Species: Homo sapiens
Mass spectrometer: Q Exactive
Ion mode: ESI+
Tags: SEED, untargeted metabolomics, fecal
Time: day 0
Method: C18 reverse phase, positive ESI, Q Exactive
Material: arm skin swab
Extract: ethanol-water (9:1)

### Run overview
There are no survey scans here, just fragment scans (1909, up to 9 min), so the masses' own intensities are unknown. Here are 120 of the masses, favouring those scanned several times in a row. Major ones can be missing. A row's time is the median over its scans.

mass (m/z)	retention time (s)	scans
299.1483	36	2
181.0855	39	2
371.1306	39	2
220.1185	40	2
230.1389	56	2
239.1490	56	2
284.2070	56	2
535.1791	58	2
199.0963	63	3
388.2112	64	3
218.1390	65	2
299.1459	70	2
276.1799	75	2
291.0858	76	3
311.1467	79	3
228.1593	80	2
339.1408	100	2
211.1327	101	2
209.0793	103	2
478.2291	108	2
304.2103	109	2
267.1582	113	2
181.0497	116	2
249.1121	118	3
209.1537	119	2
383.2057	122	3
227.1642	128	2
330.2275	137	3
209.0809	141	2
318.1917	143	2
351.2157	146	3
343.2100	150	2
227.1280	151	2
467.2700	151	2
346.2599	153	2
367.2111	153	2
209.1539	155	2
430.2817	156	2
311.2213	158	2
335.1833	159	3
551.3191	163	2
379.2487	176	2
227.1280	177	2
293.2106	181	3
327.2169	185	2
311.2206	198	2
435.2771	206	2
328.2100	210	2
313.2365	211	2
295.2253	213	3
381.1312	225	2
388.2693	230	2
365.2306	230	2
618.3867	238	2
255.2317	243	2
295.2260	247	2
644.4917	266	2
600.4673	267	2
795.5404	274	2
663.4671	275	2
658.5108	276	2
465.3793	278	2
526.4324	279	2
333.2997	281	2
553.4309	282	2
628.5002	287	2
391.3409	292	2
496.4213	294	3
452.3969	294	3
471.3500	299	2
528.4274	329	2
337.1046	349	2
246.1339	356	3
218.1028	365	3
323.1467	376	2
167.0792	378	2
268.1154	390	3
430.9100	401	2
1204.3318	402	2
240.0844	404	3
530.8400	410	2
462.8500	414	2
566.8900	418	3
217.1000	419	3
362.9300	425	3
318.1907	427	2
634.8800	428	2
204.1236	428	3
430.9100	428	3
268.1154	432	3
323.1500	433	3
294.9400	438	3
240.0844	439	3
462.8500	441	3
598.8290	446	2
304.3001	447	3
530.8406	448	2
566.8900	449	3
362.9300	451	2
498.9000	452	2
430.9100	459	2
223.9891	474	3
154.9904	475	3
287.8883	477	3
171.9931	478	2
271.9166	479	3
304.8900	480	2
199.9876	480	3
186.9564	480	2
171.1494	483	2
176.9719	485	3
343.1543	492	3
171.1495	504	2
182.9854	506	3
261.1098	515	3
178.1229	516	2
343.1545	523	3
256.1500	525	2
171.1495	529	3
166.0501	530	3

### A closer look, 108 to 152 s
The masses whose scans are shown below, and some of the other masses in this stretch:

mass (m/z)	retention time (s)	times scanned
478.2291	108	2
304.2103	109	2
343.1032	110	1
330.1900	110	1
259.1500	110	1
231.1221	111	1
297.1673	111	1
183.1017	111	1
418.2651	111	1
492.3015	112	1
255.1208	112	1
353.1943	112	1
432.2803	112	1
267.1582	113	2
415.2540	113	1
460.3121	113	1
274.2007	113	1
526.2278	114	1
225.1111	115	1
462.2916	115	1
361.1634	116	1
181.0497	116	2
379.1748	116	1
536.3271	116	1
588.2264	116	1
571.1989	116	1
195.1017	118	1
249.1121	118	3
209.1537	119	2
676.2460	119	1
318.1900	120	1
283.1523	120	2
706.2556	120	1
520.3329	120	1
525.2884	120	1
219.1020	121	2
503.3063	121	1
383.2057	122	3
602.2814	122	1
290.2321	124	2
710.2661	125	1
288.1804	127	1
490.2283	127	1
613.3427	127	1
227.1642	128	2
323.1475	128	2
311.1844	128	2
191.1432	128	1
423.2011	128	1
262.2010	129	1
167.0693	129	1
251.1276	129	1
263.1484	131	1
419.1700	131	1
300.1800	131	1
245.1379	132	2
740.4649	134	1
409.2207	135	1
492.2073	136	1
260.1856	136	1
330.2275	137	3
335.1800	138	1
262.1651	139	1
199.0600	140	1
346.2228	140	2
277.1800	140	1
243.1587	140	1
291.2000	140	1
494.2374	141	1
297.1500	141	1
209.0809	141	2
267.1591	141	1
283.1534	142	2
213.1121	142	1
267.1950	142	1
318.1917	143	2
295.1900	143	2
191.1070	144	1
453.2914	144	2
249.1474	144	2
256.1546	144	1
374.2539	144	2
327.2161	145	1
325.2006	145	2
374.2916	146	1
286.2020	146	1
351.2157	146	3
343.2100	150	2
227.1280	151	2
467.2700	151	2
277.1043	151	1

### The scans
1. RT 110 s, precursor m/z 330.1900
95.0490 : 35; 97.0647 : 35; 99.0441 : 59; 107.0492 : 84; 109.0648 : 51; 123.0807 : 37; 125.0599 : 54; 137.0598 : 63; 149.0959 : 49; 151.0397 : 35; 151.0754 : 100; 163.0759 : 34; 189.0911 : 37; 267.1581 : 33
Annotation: Likely formula C16H24O6 ([M+NH4]+, ion C16H28NO6+).
Fragment ions: 95.0490 = C6H7O+ | 97.0647 = C6H9O+ | 99.0441 = C5H7O2+ | 107.0492 = C7H7O+ | 109.0648 = C7H9O+ | 125.0599 = C7H9O2+ | 137.0598 = C8H9O2+ | 149.0959 = C10H13O+ | 151.0397 = C8H7O3+ | 151.0754 = C9H11O2+ | 163.0759 = C10H11O2+ | 267.1581 = C15H23O4+
Possible structures for C16H24O6 [M+NH4]+ (probability): CC(C)(O)C1CC23OC2C2OC(C)(C)C(O)CC24OC4C3O1, p=12% | something else, p=88%

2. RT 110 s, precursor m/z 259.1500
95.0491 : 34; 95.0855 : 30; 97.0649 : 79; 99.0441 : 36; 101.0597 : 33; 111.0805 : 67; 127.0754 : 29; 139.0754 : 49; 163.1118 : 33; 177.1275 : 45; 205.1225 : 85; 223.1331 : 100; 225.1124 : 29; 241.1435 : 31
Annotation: Fragments with one fitting formula: 95.0855 C7H11+. No confident formula. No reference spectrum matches.

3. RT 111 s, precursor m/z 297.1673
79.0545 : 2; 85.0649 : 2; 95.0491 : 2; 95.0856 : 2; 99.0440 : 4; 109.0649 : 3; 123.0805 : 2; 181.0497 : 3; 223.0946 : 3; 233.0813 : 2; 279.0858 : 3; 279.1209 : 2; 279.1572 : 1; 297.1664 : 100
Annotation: Precursor loses H2O to 279.1572. Fragments with one fitting formula: 95.0856 C7H11+, 79.0545 C6H7+. No confident formula. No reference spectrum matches.

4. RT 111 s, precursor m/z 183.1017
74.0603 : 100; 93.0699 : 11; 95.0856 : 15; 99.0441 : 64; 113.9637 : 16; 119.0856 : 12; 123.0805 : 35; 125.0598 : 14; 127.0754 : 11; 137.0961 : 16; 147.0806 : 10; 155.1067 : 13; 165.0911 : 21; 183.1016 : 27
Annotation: Likely formula C10H14O3 ([M+H]+, ion C10H15O3+).
Fragment ions: 93.0699 = C7H9+ | 95.0856 = C7H11+ | 99.0441 = C5H7O2+ | 119.0856 = C9H11+ | 125.0598 = C7H9O2+ | 127.0754 = C7H11O2+ | 137.0961 = C9H13O+ | 147.0806 = C10H11O+ | 155.1067 = C9H15O2+ | 165.0911 = C10H13O2+ | 183.1016 = precursor

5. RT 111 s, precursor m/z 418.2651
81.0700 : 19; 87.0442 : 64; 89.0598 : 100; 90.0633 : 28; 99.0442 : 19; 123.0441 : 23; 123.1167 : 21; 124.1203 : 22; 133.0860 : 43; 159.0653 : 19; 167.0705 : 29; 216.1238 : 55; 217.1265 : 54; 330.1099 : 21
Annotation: Tentative composition C17H40NO10+. This scan alone may not settle the call.
Fragment ions: 81.0700 = C6H9+ | 87.0442 = C4H7O2+ | 89.0598 = C4H9O2+ | 99.0442 = C5H7O2+ | 123.0441 = C7H7O2+ | 123.1167 = C9H15+ | 133.0860 = C6H13O3+ | 159.0653 = C7H11O4+ | 167.0705 = C9H11O3+ | 216.1238 = C10H18NO4+

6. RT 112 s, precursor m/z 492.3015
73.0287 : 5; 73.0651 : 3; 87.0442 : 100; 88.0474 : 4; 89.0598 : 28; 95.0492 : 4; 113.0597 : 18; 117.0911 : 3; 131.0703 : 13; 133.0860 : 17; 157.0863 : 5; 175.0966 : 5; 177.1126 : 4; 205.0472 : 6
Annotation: Tentatively OCCOCCOCCOCCOCCOOCCOCCOCCOCCOCCO or a related isomer (C20H42O12, [M+NH4]+).
Fragment ions: 73.0287 = C3H5O2+ | 87.0442 = C4H7O2+ | 89.0598 = C4H9O2+ | 95.0492 = C6H7O+ | 113.0597 = C6H9O2+ | 131.0703 = C6H11O3+ | 133.0860 = C6H13O3+ | 157.0863 = C8H13O3+ | 175.0966 = C8H15O4+
Possible structures for C20H42O12 [M+NH4]+ (probability): OCCOCCOCCOCCOCCOOCCOCCOCCOCCOCCO, p=20% | something else, p=80%

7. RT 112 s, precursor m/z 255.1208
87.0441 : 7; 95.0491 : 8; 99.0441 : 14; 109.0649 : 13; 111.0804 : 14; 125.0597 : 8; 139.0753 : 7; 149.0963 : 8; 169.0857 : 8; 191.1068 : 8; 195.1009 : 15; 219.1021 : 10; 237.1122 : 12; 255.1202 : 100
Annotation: Precursor loses C2H4O2 to 195.1009. Formula candidates: C13H19O5+ 0.82. Top candidate: [M+H]+ of C13H18O5. Assuming C13H19O5+: fragment formulas: 237.1122 C13H17O4+, 219.1021 C13H15O3+, 195.1009 C11H15O3+, 191.1068 C12H15O2+, 169.0857 C9H13O3+, 149.0963 C10H13O+, 139.0753 C8H11O2+, 125.0597 C7H9O2+, 111.0804 C7H11O+, 109.0649 C7H9O+, 99.0441 C5H7O2+, 95.0491 C6H7O+, 87.0441 C4H7O2+. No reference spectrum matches.

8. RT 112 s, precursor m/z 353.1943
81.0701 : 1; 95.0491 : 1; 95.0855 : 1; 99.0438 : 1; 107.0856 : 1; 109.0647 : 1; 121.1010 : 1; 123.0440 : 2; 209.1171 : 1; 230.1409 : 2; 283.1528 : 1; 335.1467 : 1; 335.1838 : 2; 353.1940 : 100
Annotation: Tentative composition C17H30NaO6+. This scan alone may not settle the call.
Fragment ions: 81.0701 = C6H9+ | 95.0491 = C6H7O+ | 95.0855 = C7H11+ | 99.0438 = C5H7O2+ | 107.0856 = C8H11+ | 109.0647 = C7H9O+ | 123.0440 = C7H7O2+ | 209.1171 = C12H17O3+ | 335.1838 = C17H28NaO5+ | 353.1940 = precursor

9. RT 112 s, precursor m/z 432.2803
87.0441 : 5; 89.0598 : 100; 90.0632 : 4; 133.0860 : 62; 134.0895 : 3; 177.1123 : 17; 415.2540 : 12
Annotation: [M+NH4]+ of C18H38O10, probably Nonaethylene glycol, OCCOCCOCCOCCOCCOCCOCCOCCOCCO.
Fragment ions: 87.0441 = C4H7O2+ | 89.0598 = C4H9O2+ (*CCOCCO) | 133.0860 = C6H13O3+ (*CCOCCOCCO) | 177.1123 = C8H17O4+ (*CCOCCOCCOCCO) | 415.2540 = C18H39O10+
Possible structures for C18H38O10 [M+NH4]+ (probability): Nonaethylene glycol, OCCOCCOCCOCCOCCOCCOCCOCCOCCO, p=88% | something else, p=12%

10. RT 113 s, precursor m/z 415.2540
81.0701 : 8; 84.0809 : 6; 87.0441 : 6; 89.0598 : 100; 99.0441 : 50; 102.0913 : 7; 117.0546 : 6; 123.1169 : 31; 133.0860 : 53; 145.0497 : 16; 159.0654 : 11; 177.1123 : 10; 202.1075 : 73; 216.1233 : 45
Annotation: Comes out with scan 9, and the two masses fit one molecule, C18H38O10, as [M+NH4]+ there and [M+H]+ here. [M+H]+ of C18H38O10, probably Nonaethylene glycol, OCCOCCOCCOCCOCCOCCOCCOCCOCCO.
Fragment ions: 81.0701 = C6H9+ | 87.0441 = C4H7O2+ | 89.0598 = C4H9O2+ (*CCOCCO) | 99.0441 = C5H7O2+ | 117.0546 = C5H9O3+ | 123.1169 = C9H15+ | 133.0860 = C6H13O3+ (*CCOCCOCCO) | 145.0497 = C6H9O4+ | 159.0654 = C7H11O4+ | 177.1123 = C8H17O4+ (*CCOCCOCCOCCO)
Possible structures for C18H38O10 [M+H]+ (probability): Nonaethylene glycol, OCCOCCOCCOCCOCCOCCOCCOCCOCCO, p=75% | something else, p=25%

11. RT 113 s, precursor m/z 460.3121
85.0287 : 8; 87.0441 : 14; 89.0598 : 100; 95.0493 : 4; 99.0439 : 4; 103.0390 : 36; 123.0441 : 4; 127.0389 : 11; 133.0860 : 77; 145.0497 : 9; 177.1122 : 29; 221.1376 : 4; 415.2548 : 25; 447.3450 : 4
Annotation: Tentatively PEG-10EO, CCOCCOCCOCCOCCOCCOCCOCCOCCOCCO (C20H42O10, [M+NH4]+). Class: Organooxygen compounds.
Fragment ions: 85.0287 = C4H5O2+ | 87.0441 = C4H7O2+ | 89.0598 = C4H9O2+ | 95.0493 = C6H7O+ | 99.0439 = C5H7O2+ | 103.0390 = C4H7O3+ | 123.0441 = C7H7O2+ | 127.0389 = C6H7O3+ | 133.0860 = C6H13O3+ | 145.0497 = C6H9O4+ | 177.1122 = C8H17O4+ | 221.1376 = C10H21O5+ | 415.2548 = C18H39O10+
Possible structures for C20H42O10 [M+NH4]+ (probability): PEG-10EO, CCOCCOCCOCCOCCOCCOCCOCCOCCOCCO, p=52% | something else, p=48%

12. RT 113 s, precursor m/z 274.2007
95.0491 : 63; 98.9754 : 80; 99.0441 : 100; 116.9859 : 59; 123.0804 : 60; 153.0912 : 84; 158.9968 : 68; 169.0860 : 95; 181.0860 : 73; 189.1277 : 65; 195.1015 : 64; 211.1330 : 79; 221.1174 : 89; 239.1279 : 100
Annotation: Tentative composition C14H28NO4+.
Fragment ions: 95.0491 = C6H7O+ | 99.0441 = C5H7O2+ | 189.1277 = C13H17O+ | 211.1330 = C12H19O3+

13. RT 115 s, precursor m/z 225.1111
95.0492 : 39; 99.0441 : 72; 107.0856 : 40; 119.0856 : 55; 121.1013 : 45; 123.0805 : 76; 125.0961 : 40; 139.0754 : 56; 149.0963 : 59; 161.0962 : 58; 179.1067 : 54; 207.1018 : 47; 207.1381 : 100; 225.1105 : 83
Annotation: Precursor loses H2O to 207.1018, CH2O2 to 179.1067, CH2O2 + H2O to 161.0962. Fragments with one fitting formula: 119.0856 C9H11+, 107.0856 C8H11+. No confident formula. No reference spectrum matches.

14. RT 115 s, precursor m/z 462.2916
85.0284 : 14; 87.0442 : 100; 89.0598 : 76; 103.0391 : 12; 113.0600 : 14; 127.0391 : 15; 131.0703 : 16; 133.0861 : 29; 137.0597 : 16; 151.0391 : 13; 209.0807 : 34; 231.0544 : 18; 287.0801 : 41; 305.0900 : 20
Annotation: Likely formula C19H40O11 ([M+NH4]+, ion C19H44NO11+). This scan alone may not settle the call.
Fragment ions: 85.0284 = C4H5O2+ | 87.0442 = C4H7O2+ | 89.0598 = C4H9O2+ | 103.0391 = C4H7O3+ | 113.0600 = C6H9O2+ | 127.0391 = C6H7O3+ | 131.0703 = C6H11O3+ | 133.0861 = C6H13O3+ | 137.0597 = C8H9O2+ | 151.0391 = C8H7O3+ | 209.0807 = C11H13O4+
Possible structures for C19H40O11 [M+NH4]+ (probability): COC(O)COCCOCCOCCOCCOCCOCCOCCOCCO, p=33% | OCCOCCOCCOCCOCCOCCOCCOCCOCCOCO, p=11% | something else, p=56%

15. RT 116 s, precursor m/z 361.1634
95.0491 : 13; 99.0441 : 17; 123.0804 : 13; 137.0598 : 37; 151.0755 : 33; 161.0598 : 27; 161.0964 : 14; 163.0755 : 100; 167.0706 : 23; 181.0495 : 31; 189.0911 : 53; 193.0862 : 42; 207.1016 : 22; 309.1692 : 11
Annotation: Composition C20H25O6+; not identified further. This scan alone may not settle the call.
Fragment ions: 95.0491 = C6H7O+ | 99.0441 = C5H7O2+ | 137.0598 = C8H9O2+ | 151.0755 = C9H11O2+ | 161.0598 = C10H9O2+ | 161.0964 = C11H13O+ | 163.0755 = C10H11O2+ | 167.0706 = C9H11O3+ | 181.0495 = C9H9O4+ | 189.0911 = C12H13O2+ | 193.0862 = C11H13O3+ | 207.1016 = C12H15O3+

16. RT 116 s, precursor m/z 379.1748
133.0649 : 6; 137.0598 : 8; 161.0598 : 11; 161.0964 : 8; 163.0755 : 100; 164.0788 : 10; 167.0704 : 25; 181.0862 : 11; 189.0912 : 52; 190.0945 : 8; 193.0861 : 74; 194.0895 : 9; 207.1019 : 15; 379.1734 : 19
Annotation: Tentative composition C20H27O7+. Another ion of the same compound would help confirm this.
Fragment ions: 133.0649 = C9H9O+ | 137.0598 = C8H9O2+ | 161.0598 = C10H9O2+ | 161.0964 = C11H13O+ | 163.0755 = C10H11O2+ | 167.0704 = C9H11O3+ | 181.0862 = C10H13O3+ | 189.0912 = C12H13O2+ | 193.0861 = C11H13O3+ | 207.1019 = C12H15O3+ | 379.1734 = precursor

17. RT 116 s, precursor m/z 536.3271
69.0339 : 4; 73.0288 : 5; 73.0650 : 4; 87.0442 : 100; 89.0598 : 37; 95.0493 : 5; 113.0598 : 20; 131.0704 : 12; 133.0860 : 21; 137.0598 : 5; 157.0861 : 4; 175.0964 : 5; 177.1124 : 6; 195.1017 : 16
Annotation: Likely formula C22H46O13 ([M+NH4]+, ion C22H50NO13+).
Fragment ions: 73.0288 = C3H5O2+ | 87.0442 = C4H7O2+ | 89.0598 = C4H9O2+ | 95.0493 = C6H7O+ | 113.0598 = C6H9O2+ | 131.0704 = C6H11O3+ | 133.0860 = C6H13O3+ | 137.0598 = C8H9O2+ | 175.0964 = C8H15O4+ | 177.1124 = C8H17O4+ | 195.1017 = C11H15O3+

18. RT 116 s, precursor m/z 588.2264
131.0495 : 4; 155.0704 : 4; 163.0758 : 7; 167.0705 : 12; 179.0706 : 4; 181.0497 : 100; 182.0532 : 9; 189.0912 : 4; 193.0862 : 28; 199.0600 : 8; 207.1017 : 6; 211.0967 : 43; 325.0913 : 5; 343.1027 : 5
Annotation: Likely formula C26H34O14 ([M+NH4]+, ion C26H38NO14+).
Fragment ions: 163.0758 = C10H11O2+ | 167.0705 = C9H11O3+ | 179.0706 = C10H11O3+ | 181.0497 = C9H9O4+ | 189.0912 = C12H13O2+ | 193.0862 = C11H13O3+ | 199.0600 = C9H11O5+ | 207.1017 = C12H15O3+ | 211.0967 = C11H15O4+ | 325.0913 = C15H17O8+ | 343.1027 = C15H19O9+

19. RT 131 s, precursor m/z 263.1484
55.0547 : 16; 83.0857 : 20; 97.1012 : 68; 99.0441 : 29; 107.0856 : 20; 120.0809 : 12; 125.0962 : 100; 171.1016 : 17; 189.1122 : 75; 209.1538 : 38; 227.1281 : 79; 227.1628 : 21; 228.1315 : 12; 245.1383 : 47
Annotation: [M+H]+ of C12H22O6. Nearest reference: MG 9:1;O2; the fit is partial.
Fragment ions: 55.0547 = C4H7+ | 83.0857 = C6H11+ | 97.1012 = C7H13+ | 107.0856 = C8H11+ | 171.1016 = C9H15O3+ | 189.1122 = C9H17O4+ | 227.1281 = C12H19O4+ | 245.1383 = C12H21O5+

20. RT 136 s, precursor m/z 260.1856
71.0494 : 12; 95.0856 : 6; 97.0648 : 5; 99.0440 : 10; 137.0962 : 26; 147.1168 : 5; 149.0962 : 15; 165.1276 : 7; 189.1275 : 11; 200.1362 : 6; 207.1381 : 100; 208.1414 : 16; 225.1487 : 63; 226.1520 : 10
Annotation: Likely formula C13H22O4 ([M+NH4]+, ion C13H26NO4+).
Fragment ions: 71.0494 = C4H7O+ | 95.0856 = C7H11+ | 97.0648 = C6H9O+ | 99.0440 = C5H7O2+ | 137.0962 = C9H13O+ | 147.1168 = C11H15+ | 149.0962 = C10H13O+ | 165.1276 = C11H17O+ | 189.1275 = C13H17O+ | 207.1381 = C13H19O2+ | 225.1487 = C13H21O3+

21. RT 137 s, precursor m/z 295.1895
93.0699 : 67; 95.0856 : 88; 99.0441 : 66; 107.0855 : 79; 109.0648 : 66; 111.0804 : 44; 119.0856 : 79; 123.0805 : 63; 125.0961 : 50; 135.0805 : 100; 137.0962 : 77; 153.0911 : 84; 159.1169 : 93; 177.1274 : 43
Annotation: Composition C17H27O4+; not identified further.
Fragment ions: 93.0699 = C7H9+ | 95.0856 = C7H11+ | 99.0441 = C5H7O2+ | 107.0855 = C8H11+ | 109.0648 = C7H9O+ | 111.0804 = C7H11O+ | 119.0856 = C9H11+ | 135.0805 = C9H11O+ | 137.0962 = C9H13O+ | 153.0911 = C9H13O2+ | 159.1169 = C12H15+ | 177.1274 = C12H17O+

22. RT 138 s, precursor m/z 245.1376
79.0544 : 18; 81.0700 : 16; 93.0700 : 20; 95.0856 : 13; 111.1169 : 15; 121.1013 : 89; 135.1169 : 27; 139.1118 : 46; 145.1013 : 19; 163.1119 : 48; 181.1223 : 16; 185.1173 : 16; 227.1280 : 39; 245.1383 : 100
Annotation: Appears at about the same time as scan 19, and together they fit one molecule, C12H22O6, as [M+H]+ there and [M+H-H2O]+ here. That would make the ion C12H21O5+.
Fragment ions: 79.0544 = C6H7+ | 81.0700 = C6H9+ | 93.0700 = C7H9+ | 95.0856 = C7H11+ | 111.1169 = C8H15+ | 135.1169 = C10H15+ | 139.1118 = C9H15O+ | 145.1013 = C11H13+ | 163.1119 = C11H15O+ | 181.1223 = C11H17O2+ | 185.1173 = C10H17O3+ | 227.1280 = C12H19O4+ | 245.1383 = precursor

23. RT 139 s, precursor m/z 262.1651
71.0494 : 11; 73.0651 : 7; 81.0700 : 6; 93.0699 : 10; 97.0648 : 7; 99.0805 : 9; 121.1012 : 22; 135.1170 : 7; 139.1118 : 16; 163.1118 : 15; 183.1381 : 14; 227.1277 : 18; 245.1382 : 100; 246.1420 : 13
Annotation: Composition C12H24NO5+; not identified further.
Fragment ions: 71.0494 = C4H7O+ | 73.0651 = C4H9O+ | 81.0700 = C6H9+ | 93.0699 = C7H9+ | 97.0648 = C6H9O+ | 99.0805 = C6H11O+ | 135.1170 = C10H15+ | 139.1118 = C9H15O+ | 163.1118 = C11H15O+ | 183.1381 = C11H19O2+ | 227.1277 = C12H19O4+ | 245.1382 = C12H21O5+

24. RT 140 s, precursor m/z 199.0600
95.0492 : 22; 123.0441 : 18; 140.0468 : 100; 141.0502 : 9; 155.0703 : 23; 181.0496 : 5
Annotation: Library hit: Syringic acid; C9H10O5; [M+H]+; COc1cc(C(=O)O)cc(OC)c1O. Stereochemistry is not determined.
Fragment ions: 95.0492 = C6H7O+ | 123.0441 = C7H7O2+ | 140.0468 = C7H8O3+• | 155.0703 = C8H11O3+ | 181.0496 = C9H9O4+

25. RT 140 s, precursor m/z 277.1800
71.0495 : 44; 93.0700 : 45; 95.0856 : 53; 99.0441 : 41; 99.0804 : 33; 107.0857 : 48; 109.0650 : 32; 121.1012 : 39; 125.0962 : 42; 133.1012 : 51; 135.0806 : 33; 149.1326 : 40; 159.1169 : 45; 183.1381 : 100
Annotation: Composition C17H25O3+; not identified further.
Fragment ions: 71.0495 = C4H7O+ | 93.0700 = C7H9+ | 95.0856 = C7H11+ | 99.0441 = C5H7O2+ | 99.0804 = C6H11O+ | 107.0857 = C8H11+ | 109.0650 = C7H9O+ | 133.1012 = C10H13+ | 135.0806 = C9H11O+ | 149.1326 = C11H17+ | 159.1169 = C12H15+ | 183.1381 = C11H19O2+

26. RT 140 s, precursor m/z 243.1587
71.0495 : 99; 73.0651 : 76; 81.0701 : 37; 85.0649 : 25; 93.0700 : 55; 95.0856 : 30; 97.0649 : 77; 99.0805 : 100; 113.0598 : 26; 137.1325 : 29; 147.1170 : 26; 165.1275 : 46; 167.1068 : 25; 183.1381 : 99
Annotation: Appears at about the same time as scan 20, and the two masses fit one molecule, C13H22O4, as [M+NH4]+ there and [M+H]+ here. The ion is then C13H23O4+.
Fragment ions: 71.0495 = C4H7O+ | 73.0651 = C4H9O+ | 81.0701 = C6H9+ | 85.0649 = C5H9O+ | 93.0700 = C7H9+ | 95.0856 = C7H11+ | 97.0649 = C6H9O+ | 99.0805 = C6H11O+ | 113.0598 = C6H9O2+ | 137.1325 = C10H17+ | 147.1170 = C11H15+ | 165.1275 = C11H17O+ | 167.1068 = C10H15O2+ | 183.1381 = C11H19O2+

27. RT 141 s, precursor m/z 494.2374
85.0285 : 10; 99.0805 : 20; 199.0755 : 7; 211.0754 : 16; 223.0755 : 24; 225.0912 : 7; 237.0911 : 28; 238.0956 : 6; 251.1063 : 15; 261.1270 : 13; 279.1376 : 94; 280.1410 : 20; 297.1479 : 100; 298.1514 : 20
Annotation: Likely formula C25H32O9 ([M+NH4]+, ion C25H36NO9+).
Fragment ions: 85.0285 = C4H5O2+ | 99.0805 = C6H11O+ | 199.0755 = C13H11O2+ | 211.0754 = C14H11O2+ | 223.0755 = C15H11O2+ | 225.0912 = C15H13O2+ | 237.0911 = C16H13O2+ | 251.1063 = C17H15O2+ | 261.1270 = C19H17O+ | 297.1479 = C19H21O3+

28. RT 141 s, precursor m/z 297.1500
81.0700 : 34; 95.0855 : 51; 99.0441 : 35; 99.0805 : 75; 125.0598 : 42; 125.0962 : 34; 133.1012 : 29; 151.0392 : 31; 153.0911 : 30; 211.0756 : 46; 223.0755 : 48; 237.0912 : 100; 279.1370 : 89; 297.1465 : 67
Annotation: Composition C19H21O3+; not identified further. Another ion of the same compound would help confirm this.
Fragment ions: 81.0700 = C6H9+ | 95.0855 = C7H11+ | 99.0441 = C5H7O2+ | 99.0805 = C6H11O+ | 125.0598 = C7H9O2+ | 133.1012 = C10H13+ | 151.0392 = C8H7O3+ | 153.0911 = C9H13O2+ | 211.0756 = C14H11O2+ | 223.0755 = C15H11O2+ | 237.0912 = C16H13O2+ | 279.1370 = C19H19O2+ | 297.1465 = precursor

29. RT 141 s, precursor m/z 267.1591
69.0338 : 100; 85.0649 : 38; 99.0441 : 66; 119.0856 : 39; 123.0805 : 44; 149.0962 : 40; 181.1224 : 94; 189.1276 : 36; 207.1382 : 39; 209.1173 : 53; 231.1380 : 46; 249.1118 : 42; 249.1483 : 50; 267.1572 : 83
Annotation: Composition C15H23O4+; not identified further.
Fragment ions: 69.0338 = C4H5O+ | 85.0649 = C5H9O+ | 99.0441 = C5H7O2+ | 119.0856 = C9H11+ | 149.0962 = C10H13O+ | 181.1224 = C11H17O2+ | 189.1276 = C13H17O+ | 207.1382 = C13H19O2+ | 209.1173 = C12H17O3+ | 231.1380 = C15H19O2+ | 249.1483 = C15H21O3+ | 267.1572 = precursor
Possible structures for C15H24O5 [M+H-H2O]+ (probability): Dihydroartemisinin, CC1CCC2C(C)C(O)OC3OC4(C)CCC1C32OO4, p=7% | CC(=O)CC(O)C1(C)CCC2OC(C)(C=O)CCC2O1, p=3% | something else, p=90%

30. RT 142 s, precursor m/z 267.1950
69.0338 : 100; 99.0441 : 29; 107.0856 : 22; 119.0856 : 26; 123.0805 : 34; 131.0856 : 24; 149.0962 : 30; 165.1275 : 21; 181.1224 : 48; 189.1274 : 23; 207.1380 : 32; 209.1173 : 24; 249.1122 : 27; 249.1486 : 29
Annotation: Composition C16H27O3+; not identified further.
Fragment ions: 69.0338 = C4H5O+ | 99.0441 = C5H7O2+ | 107.0856 = C8H11+ | 119.0856 = C9H11+ | 131.0856 = C10H11+ | 149.0962 = C10H13O+ | 165.1275 = C11H17O+ | 181.1224 = C11H17O2+ | 189.1274 = C13H17O+ | 207.1380 = C13H19O2+ | 209.1173 = C12H17O3+

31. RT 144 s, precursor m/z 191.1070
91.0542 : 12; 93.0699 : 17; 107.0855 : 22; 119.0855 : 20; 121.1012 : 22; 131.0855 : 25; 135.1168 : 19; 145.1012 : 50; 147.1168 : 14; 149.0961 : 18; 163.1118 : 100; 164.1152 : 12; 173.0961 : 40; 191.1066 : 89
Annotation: Composition C12H15O2+; not identified further.
Fragment ions: 91.0542 = C7H7+ | 93.0699 = C7H9+ | 107.0855 = C8H11+ | 119.0855 = C9H11+ | 131.0855 = C10H11+ | 135.1168 = C10H15+ | 145.1012 = C11H13+ | 147.1168 = C11H15+ | 149.0961 = C10H13O+ | 163.1118 = C11H15O+ | 173.0961 = C12H13O+ | 191.1066 = precursor

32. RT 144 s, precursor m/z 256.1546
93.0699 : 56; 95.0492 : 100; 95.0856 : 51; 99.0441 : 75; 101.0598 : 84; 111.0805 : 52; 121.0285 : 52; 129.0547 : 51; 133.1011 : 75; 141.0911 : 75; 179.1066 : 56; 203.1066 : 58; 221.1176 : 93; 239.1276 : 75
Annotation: Composition C13H22NO4+; not identified further.
Fragment ions: 93.0699 = C7H9+ | 95.0492 = C6H7O+ | 95.0856 = C7H11+ | 99.0441 = C5H7O2+ | 101.0598 = C5H9O2+ | 111.0805 = C7H11O+ | 121.0285 = C7H5O2+ | 129.0547 = C6H9O3+ | 133.1011 = C10H13+ | 141.0911 = C8H13O2+ | 179.1066 = C11H15O2+ | 203.1066 = C13H15O2+ | 221.1176 = C13H17O3+ | 239.1276 = C13H19O4+

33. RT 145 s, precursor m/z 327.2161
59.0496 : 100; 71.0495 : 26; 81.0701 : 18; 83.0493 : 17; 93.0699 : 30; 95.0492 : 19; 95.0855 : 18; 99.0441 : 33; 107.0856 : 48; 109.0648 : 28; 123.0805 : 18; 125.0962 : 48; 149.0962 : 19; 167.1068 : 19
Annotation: Composition C18H31O5+; not identified further.
Fragment ions: 59.0496 = C3H7O+ | 71.0495 = C4H7O+ | 81.0701 = C6H9+ | 83.0493 = C5H7O+ | 93.0699 = C7H9+ | 95.0492 = C6H7O+ | 95.0855 = C7H11+ | 99.0441 = C5H7O2+ | 107.0856 = C8H11+ | 109.0648 = C7H9O+ | 149.0962 = C10H13O+ | 167.1068 = C10H15O2+

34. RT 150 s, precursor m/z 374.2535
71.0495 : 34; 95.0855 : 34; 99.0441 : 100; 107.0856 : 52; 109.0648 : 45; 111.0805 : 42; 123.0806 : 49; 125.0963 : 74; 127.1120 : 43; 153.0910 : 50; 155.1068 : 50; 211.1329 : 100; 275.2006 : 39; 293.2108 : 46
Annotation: Likely formula C19H32O6 ([M+NH4]+, ion C19H36NO6+).
Fragment ions: 71.0495 = C4H7O+ | 95.0855 = C7H11+ | 99.0441 = C5H7O2+ | 107.0856 = C8H11+ | 109.0648 = C7H9O+ | 111.0805 = C7H11O+ | 127.1120 = C8H15O+ | 153.0910 = C9H13O2+ | 155.1068 = C9H15O2+ | 211.1329 = C12H19O3+ | 275.2006 = C18H27O2+ | 293.2108 = C18H29O3+

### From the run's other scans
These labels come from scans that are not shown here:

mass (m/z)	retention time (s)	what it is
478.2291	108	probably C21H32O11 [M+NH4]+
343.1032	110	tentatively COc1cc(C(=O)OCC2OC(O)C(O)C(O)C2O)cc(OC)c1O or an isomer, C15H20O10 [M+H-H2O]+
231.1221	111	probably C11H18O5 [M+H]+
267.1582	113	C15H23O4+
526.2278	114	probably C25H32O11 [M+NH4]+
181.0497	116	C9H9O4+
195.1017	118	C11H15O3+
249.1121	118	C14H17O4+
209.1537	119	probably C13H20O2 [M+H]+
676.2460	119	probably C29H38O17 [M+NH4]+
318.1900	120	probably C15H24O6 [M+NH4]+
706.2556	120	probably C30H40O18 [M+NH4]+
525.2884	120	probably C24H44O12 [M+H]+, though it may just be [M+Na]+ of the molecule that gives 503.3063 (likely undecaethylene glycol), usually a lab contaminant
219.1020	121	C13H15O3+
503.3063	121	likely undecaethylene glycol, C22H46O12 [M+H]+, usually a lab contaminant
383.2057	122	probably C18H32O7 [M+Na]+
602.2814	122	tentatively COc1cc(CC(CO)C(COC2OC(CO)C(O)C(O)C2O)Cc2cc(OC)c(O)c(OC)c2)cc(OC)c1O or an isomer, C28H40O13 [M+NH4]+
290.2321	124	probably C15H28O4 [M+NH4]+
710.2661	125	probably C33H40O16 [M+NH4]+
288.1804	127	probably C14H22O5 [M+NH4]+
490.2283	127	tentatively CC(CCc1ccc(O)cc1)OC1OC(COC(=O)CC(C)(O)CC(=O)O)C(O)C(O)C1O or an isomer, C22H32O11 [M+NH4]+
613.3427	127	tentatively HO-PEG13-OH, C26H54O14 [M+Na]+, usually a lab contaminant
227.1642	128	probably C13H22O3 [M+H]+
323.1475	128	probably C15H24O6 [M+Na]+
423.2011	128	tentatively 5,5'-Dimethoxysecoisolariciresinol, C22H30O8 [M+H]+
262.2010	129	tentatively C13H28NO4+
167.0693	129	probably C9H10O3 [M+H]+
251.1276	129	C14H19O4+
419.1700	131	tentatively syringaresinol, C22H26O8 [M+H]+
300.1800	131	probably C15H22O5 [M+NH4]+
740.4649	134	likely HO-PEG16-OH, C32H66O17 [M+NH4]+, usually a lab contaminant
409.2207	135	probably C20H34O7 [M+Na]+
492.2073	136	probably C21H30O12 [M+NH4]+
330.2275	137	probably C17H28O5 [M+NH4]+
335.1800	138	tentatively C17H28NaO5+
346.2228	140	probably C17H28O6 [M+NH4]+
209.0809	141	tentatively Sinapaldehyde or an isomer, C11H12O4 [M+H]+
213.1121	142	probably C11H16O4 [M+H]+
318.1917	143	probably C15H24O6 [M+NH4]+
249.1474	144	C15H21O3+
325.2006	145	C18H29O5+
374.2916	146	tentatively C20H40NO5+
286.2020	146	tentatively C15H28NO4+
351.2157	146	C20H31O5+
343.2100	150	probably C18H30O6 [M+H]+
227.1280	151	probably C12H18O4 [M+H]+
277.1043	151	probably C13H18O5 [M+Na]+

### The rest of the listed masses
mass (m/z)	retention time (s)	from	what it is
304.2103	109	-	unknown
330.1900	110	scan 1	probably C16H24O6 [M+NH4]+
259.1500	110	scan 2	unknown
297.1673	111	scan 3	unknown
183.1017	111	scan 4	probably C10H14O3 [M+H]+
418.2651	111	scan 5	tentatively C17H40NO10+
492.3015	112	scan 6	tentatively OCCOCCOCCOCCOCCOOCCOCCOCCOCCOCCO or an isomer, C20H42O12 [M+NH4]+, usually a lab contaminant
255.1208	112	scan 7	unknown
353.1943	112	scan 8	tentatively C17H30NaO6+
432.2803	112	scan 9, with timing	probably [M+NH4]+ of the molecule that gives 415.2540 (likely Nonaethylene glycol), usually a lab contaminant
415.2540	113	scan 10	likely Nonaethylene glycol, C18H38O10 [M+H]+, usually a lab contaminant
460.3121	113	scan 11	tentatively PEG-10EO, C20H42O10 [M+NH4]+, usually a lab contaminant
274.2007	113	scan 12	tentatively C14H28NO4+
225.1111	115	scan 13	unknown
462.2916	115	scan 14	probably C19H40O11 [M+NH4]+
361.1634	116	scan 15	probably C20H25O6+
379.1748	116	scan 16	tentatively C20H27O7+
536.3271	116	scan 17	probably C22H46O13 [M+NH4]+, in a PEG-type series, so probably a contaminant
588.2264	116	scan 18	probably C26H34O14 [M+NH4]+
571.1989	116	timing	probably [M+H]+ of the molecule that gives 588.2264 (C26H34O14)
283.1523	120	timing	probably [M+H-H2O]+ of the molecule that gives 318.1900 (C15H24O6)
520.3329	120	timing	probably [M+NH4]+ of the molecule that gives 503.3063 (likely undecaethylene glycol), usually a lab contaminant
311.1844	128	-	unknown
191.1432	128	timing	probably [M+H-2H2O]+ of the molecule that gives 227.1642 (C13H22O3)
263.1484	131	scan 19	tentatively MG 9:1;O2 or an isomer, C12H22O6 [M+H]+
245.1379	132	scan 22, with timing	probably [M+H-H2O]+ of the molecule that gives 263.1484 (tentatively MG 9:1;O2 or an isomer)
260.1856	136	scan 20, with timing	probably [M+NH4]+ of the molecule that gives 243.1587 (C13H22O4)
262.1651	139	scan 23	C12H24NO5+
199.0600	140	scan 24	putatively Syringic acid, C9H10O5 [M+H]+
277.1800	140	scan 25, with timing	probably [M+H-2H2O]+ of the molecule that gives 330.2275 (C17H28O5)
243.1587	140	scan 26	probably C13H22O4 [M+H]+
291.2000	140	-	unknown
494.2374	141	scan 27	probably C25H32O9 [M+NH4]+
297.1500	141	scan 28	probably C19H21O3+
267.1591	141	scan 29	C15H23O4+
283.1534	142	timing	probably [M+H-H2O]+ of the molecule that gives 318.1917 (C15H24O6)
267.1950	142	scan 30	C16H27O3+
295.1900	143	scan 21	C17H27O4+
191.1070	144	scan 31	C12H15O2+
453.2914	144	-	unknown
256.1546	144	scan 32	C13H22NO4+
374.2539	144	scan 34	probably C19H32O6 [M+NH4]+
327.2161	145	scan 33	C18H31O5+
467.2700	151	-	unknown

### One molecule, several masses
- At 113 s, 2 masses probably come from one molecule, likely Nonaethylene glycol (C18H38O10), usually a lab contaminant: 415.2540 [M+H]+ and 432.2803 [M+NH4]+.
- At 116 s, 2 masses probably come from one molecule, C26H34O14: 588.2264 [M+NH4]+ and 571.1989 [M+H]+.
- At 120 s, 2 masses probably come from one molecule, C15H24O6: 318.1900 [M+NH4]+ and 283.1523 [M+H-H2O]+.
- At 121 s, 2 masses probably come from one molecule, likely undecaethylene glycol (C22H46O12), usually a lab contaminant: 503.3063 [M+H]+ and 520.3329 [M+NH4]+.
- At 128 s, 2 masses probably come from one molecule, C13H22O3: 227.1642 [M+H]+ and 191.1432 [M+H-2H2O]+.
- At 131 s, 2 masses probably come from one molecule, tentatively MG 9:1;O2 or an isomer (C12H22O6): 263.1484 [M+H]+ and 245.1379 [M+H-H2O]+.
- At 137 s, 2 masses probably come from one molecule, C17H28O5: 330.2275 [M+NH4]+ and 277.1800 [M+H-2H2O]+.
- At 140 s, 2 masses probably come from one molecule, C13H22O4: 243.1587 [M+H]+ and 260.1856 [M+NH4]+.
- At 143 s, 2 masses probably come from one molecule, C15H24O6: 318.1917 [M+NH4]+ and 283.1534 [M+H-H2O]+.